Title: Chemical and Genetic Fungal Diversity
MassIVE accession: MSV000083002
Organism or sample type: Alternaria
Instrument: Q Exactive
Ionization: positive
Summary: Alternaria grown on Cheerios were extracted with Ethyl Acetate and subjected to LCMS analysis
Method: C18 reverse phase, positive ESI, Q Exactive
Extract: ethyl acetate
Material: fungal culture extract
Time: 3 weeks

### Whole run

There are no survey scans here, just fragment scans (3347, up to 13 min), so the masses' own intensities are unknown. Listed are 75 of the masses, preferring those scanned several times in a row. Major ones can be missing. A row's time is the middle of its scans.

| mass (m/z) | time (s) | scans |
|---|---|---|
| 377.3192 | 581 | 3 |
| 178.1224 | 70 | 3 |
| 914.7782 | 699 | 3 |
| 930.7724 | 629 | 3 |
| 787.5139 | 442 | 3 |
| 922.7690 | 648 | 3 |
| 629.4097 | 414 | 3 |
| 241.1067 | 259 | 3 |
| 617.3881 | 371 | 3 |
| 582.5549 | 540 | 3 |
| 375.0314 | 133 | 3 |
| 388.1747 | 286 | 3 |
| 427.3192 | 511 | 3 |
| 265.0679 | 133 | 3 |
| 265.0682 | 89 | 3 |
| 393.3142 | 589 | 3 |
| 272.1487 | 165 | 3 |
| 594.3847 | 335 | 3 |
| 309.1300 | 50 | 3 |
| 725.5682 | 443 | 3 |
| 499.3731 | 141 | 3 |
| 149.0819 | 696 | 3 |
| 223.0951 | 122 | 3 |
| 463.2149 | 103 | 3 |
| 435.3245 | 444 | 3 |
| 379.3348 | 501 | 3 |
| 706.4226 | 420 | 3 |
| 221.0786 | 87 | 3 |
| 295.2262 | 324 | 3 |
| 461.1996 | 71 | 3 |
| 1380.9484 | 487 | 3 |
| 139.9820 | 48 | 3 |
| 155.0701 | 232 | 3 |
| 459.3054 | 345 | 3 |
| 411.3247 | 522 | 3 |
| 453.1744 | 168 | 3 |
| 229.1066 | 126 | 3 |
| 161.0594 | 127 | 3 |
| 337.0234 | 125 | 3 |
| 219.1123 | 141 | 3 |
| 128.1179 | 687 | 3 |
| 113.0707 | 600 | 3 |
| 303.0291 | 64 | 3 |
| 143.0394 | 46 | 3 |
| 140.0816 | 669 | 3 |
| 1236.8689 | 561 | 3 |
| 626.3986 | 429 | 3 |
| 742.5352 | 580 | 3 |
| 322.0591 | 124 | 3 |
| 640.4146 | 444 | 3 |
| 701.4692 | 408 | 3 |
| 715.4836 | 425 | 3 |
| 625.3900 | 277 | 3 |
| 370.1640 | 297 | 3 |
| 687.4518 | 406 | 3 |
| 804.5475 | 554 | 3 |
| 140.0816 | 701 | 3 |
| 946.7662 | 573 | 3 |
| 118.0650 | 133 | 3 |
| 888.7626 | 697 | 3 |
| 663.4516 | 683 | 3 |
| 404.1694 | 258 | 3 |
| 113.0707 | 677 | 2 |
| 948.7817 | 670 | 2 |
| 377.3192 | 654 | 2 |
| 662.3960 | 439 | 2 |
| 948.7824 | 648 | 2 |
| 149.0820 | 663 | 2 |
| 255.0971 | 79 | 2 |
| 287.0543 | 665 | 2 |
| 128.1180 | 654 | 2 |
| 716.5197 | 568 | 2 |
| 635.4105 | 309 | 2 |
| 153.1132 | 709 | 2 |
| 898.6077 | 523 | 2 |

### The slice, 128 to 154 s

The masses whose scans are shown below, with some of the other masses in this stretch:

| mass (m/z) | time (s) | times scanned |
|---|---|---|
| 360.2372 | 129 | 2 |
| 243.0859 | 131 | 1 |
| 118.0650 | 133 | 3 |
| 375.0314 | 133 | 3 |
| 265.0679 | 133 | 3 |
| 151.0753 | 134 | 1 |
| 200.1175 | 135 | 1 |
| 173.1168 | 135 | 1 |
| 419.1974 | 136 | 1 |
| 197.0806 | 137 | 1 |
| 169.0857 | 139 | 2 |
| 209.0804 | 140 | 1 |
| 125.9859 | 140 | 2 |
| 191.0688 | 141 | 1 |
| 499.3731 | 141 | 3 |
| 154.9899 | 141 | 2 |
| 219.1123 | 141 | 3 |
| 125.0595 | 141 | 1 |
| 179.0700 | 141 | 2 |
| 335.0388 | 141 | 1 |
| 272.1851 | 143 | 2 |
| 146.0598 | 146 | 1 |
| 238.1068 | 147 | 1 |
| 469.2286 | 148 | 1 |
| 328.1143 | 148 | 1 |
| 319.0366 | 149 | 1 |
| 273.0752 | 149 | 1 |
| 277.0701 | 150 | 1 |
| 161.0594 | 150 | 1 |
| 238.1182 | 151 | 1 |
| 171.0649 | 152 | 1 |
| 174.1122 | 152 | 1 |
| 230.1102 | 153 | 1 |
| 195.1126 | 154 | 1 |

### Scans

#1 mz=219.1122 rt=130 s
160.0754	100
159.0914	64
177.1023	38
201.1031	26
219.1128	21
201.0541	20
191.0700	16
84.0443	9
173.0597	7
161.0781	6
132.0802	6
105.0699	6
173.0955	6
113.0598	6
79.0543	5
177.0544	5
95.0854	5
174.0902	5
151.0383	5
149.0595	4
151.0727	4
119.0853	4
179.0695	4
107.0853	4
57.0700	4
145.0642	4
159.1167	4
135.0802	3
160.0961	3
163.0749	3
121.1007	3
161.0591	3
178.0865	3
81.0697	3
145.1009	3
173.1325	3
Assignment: C12H15N2O2+; most likely C12H14N2O2 as [M+H]+. No structure assigned.
Peak formulas, by exact mass:
m/z 79.0543 C6H7+ (C6H8N2O2 lost)
m/z 84.0443 C4H6NO+ (C8H9NO lost)
m/z 95.0854 C7H11+ (C5H4N2O2 lost)
m/z 105.0699 C8H9+ (C4H6N2O2 lost)
m/z 113.0598 C6H9O2+ (C6H6N2 lost)
m/z 132.0802 C9H10N+ (C3H5NO2 lost)
m/z 149.0595 C9H9O2+ (C3H6N2 lost)
m/z 159.0914 C10H11N2+ (C2H4O2 lost)
m/z 160.0754 C10H10NO+ (C2H5NO lost)
m/z 173.0597 C11H9O2+ (CH6N2 lost)
m/z 174.0902 C11H12NO+ (CH3NO lost)
m/z 177.1023 C10H13N2O+ (C2H2O lost)
m/z 219.1128 precursor

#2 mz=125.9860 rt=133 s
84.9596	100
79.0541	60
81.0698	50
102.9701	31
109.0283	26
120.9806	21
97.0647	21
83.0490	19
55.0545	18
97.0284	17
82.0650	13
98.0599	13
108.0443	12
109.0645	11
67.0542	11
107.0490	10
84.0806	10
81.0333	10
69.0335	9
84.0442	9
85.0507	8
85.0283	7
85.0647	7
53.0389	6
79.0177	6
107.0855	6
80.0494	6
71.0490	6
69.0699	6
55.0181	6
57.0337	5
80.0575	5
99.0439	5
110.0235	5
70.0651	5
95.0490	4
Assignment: By mass alone: 79.0177 C5H3O+.

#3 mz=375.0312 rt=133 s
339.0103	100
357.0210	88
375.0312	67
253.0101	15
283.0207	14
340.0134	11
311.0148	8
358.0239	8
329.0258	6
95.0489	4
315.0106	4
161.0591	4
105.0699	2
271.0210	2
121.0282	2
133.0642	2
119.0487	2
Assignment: C15H12NaO10+; most likely C15H12O10 as [M+Na]+. No structure assigned.
Peak formulas, by exact mass:
m/z 95.0489 C6H7O+
m/z 283.0207 C13H8NaO6+ (C2H4O4 lost)
m/z 311.0148 C14H8NaO7+ (CH2O2 + H2O lost)
m/z 315.0106 C13H8NaO8+ (C2H4O2 lost)
m/z 329.0258 C14H10NaO8+ (CH2O2 lost)
m/z 357.0210 C15H10NaO9+ (H2O lost)
m/z 375.0312 precursor

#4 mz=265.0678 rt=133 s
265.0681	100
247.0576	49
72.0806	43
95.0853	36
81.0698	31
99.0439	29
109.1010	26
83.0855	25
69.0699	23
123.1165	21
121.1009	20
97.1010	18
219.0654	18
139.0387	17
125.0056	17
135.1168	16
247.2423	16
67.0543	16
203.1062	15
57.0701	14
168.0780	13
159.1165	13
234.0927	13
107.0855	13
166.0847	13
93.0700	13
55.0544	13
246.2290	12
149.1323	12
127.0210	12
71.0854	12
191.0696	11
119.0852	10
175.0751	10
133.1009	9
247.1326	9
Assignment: C11H14NaO6+; most likely C11H14O6 as [M+Na]+. No structure assigned. A better scan would help confirm this.
Peak formulas, by exact mass:
m/z 55.0544 C4H7+
m/z 57.0701 C4H9+
m/z 67.0543 C5H7+ (C6H7NaO6 lost)
m/z 69.0699 C5H9+ (C6H5NaO6 lost)
m/z 71.0854 C5H11+ (C6H3NaO6 lost)
m/z 81.0698 C6H9+ (C5H5NaO6 lost)
m/z 83.0855 C6H11+ (C5H3NaO6 lost)
m/z 93.0700 C7H9+ (C4H5NaO6 lost)
m/z 95.0853 C7H11+ (C4H3NaO6 lost)
m/z 97.1010 C7H13+ (C4HNaO6 lost)
m/z 99.0439 C5H7O2+ (C6H7NaO4 lost)
m/z 107.0855 C8H11+ (C3H3NaO6 lost)
m/z 109.1010 C8H13+ (C3HNaO6 lost)
m/z 119.0852 C9H11+ (C2H3NaO6 lost)
m/z 139.0387 C7H7O3+ (C4H7NaO3 lost)
m/z 168.0780 C9H12O3+•
m/z 191.0696 C11H11O3+
m/z 247.0576 C11H12NaO5+ (H2O lost)
m/z 265.0681 precursor

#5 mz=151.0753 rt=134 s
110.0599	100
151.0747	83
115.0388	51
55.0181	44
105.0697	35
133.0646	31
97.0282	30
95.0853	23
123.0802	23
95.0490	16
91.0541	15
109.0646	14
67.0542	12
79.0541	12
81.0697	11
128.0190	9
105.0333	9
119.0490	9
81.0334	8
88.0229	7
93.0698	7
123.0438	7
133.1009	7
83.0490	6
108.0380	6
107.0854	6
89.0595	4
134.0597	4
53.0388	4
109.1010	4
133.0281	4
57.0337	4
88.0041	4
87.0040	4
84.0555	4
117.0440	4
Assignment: Ion formula C9H11O2+; adduct and structure open.
Peak formulas, by exact mass:
m/z 53.0388 C4H5+ (C5H6O2 lost)
m/z 55.0181 C3H3O+ (C6H8O lost)
m/z 67.0542 C5H7+ (C4H4O2 lost)
m/z 79.0541 C6H7+ (C3H4O2 lost)
m/z 81.0334 C5H5O+ (C4H6O lost)
m/z 81.0697 C6H9+ (C3H2O2 lost)
m/z 83.0490 C5H7O+ (C4H4O lost)
m/z 91.0541 C7H7+ (C2H4O2 lost)
m/z 93.0698 C7H9+ (C2H2O2 lost)
m/z 95.0490 C6H7O+ (C3H4O lost)
m/z 95.0853 C7H11+ (C2O2 lost)
m/z 97.0282 C5H5O2+ (C4H6 lost)
m/z 105.0333 C7H5O+ (C2H6O lost)
m/z 105.0697 C8H9+ (CH2O2 lost)
m/z 107.0854 C8H11+ (CO2 lost)
m/z 109.0646 C7H9O+ (C2H2O lost)
m/z 119.0490 C8H7O+ (CH4O lost)
m/z 123.0438 C7H7O2+ (C2H4 lost)
m/z 123.0802 C8H11O+ (CO lost)
m/z 133.0646 C9H9O+ (H2O lost)
m/z 151.0747 precursor

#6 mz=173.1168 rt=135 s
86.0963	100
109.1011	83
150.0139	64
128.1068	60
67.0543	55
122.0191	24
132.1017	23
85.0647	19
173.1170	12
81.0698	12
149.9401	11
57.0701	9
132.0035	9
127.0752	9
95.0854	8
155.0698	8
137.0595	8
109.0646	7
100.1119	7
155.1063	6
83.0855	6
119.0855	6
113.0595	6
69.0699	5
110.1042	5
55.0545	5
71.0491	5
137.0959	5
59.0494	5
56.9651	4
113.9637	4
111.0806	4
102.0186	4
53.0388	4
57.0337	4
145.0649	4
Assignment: Mass differences fit CH2O2 + H2O to 109.1011. By mass alone: 155.1063 C9H15O2+, 132.1017 C6H14NO2+, 128.1068 C7H14NO+, 127.0752 C7H11O2+, 113.0595 C6H9O2+, 109.1011 C8H13+, 100.1119 C6H14N+, 95.0854 C7H11+, 85.0647 C5H9O+, 83.0855 C6H11+, 81.0698 C6H9+, 71.0491 C4H7O+, 69.0699 C5H9+, 67.0543 C5H7+, 57.0701 C4H9+, 55.0545 C4H7+.

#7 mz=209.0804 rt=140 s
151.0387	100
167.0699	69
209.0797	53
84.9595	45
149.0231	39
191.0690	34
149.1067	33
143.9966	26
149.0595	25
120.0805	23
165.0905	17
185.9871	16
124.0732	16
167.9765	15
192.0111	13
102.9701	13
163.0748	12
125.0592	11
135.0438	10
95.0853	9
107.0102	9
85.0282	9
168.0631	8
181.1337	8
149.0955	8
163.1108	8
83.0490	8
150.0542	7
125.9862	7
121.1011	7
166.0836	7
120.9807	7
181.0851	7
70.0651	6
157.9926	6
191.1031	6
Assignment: Mass differences fit H2O to 191.0690, C2H2O to 167.0699, CO2 to 165.0905, C2H4O2 to 149.0595. By mass alone: 125.0592 C7H9O2+, 121.1011 C9H13+, 95.0853 C7H11+, 85.0282 C4H5O2+, 83.0490 C5H7O+, 70.0651 C4H8N+.

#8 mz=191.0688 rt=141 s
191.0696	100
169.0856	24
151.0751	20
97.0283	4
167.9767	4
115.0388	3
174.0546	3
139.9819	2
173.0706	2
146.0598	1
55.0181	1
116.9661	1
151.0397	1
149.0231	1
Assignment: Tentative composition C11H11O3+. A better scan would help confirm this.

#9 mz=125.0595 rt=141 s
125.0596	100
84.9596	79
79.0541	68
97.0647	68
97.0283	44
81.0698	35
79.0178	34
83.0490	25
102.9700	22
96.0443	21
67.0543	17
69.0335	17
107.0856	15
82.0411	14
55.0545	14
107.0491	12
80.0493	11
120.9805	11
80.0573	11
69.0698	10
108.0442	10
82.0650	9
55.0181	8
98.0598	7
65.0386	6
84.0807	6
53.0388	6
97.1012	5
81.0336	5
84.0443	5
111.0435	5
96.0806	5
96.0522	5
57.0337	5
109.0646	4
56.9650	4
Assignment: C7H9O2+; most likely C7H8O2 as [M+H]+. No structure assigned.
Peak formulas, by exact mass:
m/z 53.0388 C4H5+ (C3H4O2 lost)
m/z 55.0181 C3H3O+ (C4H6O lost)
m/z 55.0545 C4H7+ (C3H2O2 lost)
m/z 57.0337 C3H5O+ (C4H4O lost)
m/z 65.0386 C5H5+ (C2H4O2 lost)
m/z 67.0543 C5H7+ (C2H2O2 lost)
m/z 69.0335 C4H5O+ (C3H4O lost)
m/z 69.0698 C5H9+ (C2O2 lost)
m/z 79.0178 C5H3O+ (C2H6O lost)
m/z 79.0541 C6H7+ (CH2O2 lost)
m/z 81.0336 C5H5O+ (C2H4O lost)
m/z 81.0698 C6H9+ (CO2 lost)
m/z 83.0490 C5H7O+ (C2H2O lost)
m/z 97.0283 C5H5O2+ (C2H4 lost)
m/z 97.0647 C6H9O+ (CO lost)
m/z 107.0491 C7H7O+ (H2O lost)
m/z 111.0435 C6H7O2+ (CH2 lost)
m/z 125.0596 precursor
Chance of each structure for C7H8O2 [M+H]+:
Gastrodigenin, OCc1ccc(O)cc1 (0.06)
Methylhydroquinone, Cc1cc(O)ccc1O (0.04)
3-hydroxybenzyl alcohol, OCc1cccc(O)c1 (0.04)
something else (0.86)

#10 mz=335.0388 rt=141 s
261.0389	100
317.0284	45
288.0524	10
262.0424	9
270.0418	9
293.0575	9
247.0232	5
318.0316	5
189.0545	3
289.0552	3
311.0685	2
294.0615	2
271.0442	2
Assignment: C15H11O9+; most likely C15H10O9 as [M+H]+. No structure assigned.
Peak formulas, by exact mass:
m/z 247.0232 C12H7O6+ (C3H4O3 lost)
m/z 261.0389 C13H9O6+ (C2H2O3 lost)
m/z 317.0284 C15H9O8+ (H2O lost)

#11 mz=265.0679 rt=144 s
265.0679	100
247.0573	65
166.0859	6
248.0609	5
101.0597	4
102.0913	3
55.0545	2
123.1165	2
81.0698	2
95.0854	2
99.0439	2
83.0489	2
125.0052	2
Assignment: C11H14NaO6+; most likely C11H14O6 as [M+Na]+. No structure assigned.
Peak formulas, by exact mass:
m/z 101.0597 C5H9O2+ (C6H5NaO4 lost)
m/z 247.0573 C11H12NaO5+ (H2O lost)
m/z 265.0679 precursor

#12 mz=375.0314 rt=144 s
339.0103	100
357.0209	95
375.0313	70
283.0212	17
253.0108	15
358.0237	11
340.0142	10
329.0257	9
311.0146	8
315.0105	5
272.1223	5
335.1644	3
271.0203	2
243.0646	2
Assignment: C15H12NaO10+; most likely C15H12O10 as [M+Na]+. No structure assigned.
Peak formulas, by exact mass:
m/z 283.0212 C13H8NaO6+ (C2H4O4 lost)
m/z 311.0146 C14H8NaO7+ (CH2O2 + H2O lost)
m/z 315.0105 C13H8NaO8+ (C2H4O2 lost)
m/z 329.0257 C14H10NaO8+ (CH2O2 lost)
m/z 357.0209 C15H10NaO9+ (H2O lost)
m/z 375.0313 precursor

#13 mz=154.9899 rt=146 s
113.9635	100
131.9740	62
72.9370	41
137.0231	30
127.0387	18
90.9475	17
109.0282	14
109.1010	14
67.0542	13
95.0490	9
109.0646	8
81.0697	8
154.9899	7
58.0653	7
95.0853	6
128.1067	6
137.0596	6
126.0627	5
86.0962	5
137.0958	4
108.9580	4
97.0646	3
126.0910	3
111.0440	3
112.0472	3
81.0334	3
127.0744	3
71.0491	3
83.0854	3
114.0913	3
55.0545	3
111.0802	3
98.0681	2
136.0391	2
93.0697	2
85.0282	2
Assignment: Probably not a sample metabolite as such: iron adduct ion, FeC4H7N2O+.

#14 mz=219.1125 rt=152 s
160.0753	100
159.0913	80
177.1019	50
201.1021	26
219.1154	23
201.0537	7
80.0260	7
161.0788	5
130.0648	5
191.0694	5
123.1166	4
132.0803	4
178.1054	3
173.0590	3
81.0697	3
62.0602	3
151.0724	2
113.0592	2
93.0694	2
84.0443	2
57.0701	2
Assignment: C12H15N2O2+; most likely C12H14N2O2 as [M+H]+. No structure assigned.
Peak formulas, by exact mass:
m/z 130.0648 C9H8N+ (C3H7NO2 lost)
m/z 159.0913 C10H11N2+ (C2H4O2 lost)
m/z 160.0753 C10H10NO+ (C2H5NO lost)
m/z 177.1019 C10H13N2O+ (C2H2O lost)
m/z 201.1021 C12H13N2O+ (H2O lost)

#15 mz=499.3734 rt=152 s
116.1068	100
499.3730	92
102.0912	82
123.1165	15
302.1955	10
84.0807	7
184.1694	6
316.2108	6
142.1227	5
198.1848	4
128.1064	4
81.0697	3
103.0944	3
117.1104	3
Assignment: C27H51N2O6+; most likely C27H50N2O6 as [M+H]+. No structure assigned.
Peak formulas, by exact mass:
m/z 84.0807 C5H10N+
m/z 102.0912 C5H12NO+
m/z 116.1068 C6H14NO+
m/z 123.1165 C9H15+
m/z 128.1064 C7H14NO+
m/z 142.1227 C8H16NO+
m/z 184.1694 C11H22NO+
m/z 198.1848 C12H24NO+
m/z 302.1955 C15H28NO5+ (C12H23NO lost)
m/z 316.2108 C16H30NO5+ (C11H21NO lost)
m/z 499.3730 precursor

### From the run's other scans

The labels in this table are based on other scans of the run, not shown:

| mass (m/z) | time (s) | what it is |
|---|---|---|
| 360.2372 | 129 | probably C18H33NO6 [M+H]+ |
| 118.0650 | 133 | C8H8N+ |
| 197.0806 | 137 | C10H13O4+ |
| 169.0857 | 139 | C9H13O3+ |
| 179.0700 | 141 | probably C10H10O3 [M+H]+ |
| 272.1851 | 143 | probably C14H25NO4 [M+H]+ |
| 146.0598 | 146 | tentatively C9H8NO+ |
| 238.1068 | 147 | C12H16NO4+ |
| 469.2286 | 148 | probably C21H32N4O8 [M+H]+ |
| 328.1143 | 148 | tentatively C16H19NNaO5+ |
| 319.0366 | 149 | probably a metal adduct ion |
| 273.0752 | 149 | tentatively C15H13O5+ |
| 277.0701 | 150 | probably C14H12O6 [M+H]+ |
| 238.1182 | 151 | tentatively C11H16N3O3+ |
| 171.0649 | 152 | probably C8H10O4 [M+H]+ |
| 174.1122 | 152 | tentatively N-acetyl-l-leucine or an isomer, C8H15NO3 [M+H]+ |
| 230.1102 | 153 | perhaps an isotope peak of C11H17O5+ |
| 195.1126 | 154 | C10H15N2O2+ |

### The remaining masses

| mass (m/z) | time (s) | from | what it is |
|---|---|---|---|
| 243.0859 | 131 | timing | probably [M+H]+ of the molecule that gives 265.0679 (C11H14O6) |
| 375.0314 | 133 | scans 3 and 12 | probably C15H12O10 [M+Na]+ |
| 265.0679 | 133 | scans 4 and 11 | probably C11H14O6 [M+Na]+ |
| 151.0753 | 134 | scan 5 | C9H11O2+ |
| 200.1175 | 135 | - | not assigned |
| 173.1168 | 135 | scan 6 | not assigned |
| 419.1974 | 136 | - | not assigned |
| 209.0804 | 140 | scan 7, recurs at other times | not assigned (perhaps background, or a peak's tail) |
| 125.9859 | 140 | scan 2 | not assigned |
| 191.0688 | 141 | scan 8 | tentatively C11H11O3+ |
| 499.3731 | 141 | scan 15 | probably C27H50N2O6 [M+H]+ |
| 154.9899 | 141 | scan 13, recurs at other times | probably an iron adduct ion (perhaps background, or a peak's tail) |
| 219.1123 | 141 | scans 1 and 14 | probably C12H14N2O2 [M+H]+ |
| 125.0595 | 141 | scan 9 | probably C7H8O2 [M+H]+ |
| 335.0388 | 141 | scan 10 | probably C15H10O9 [M+H]+ |
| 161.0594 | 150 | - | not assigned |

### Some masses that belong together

- At 133 s, 2 masses probably come from one molecule, C11H14O6: 265.0679 [M+Na]+ and 243.0859 [M+H]+.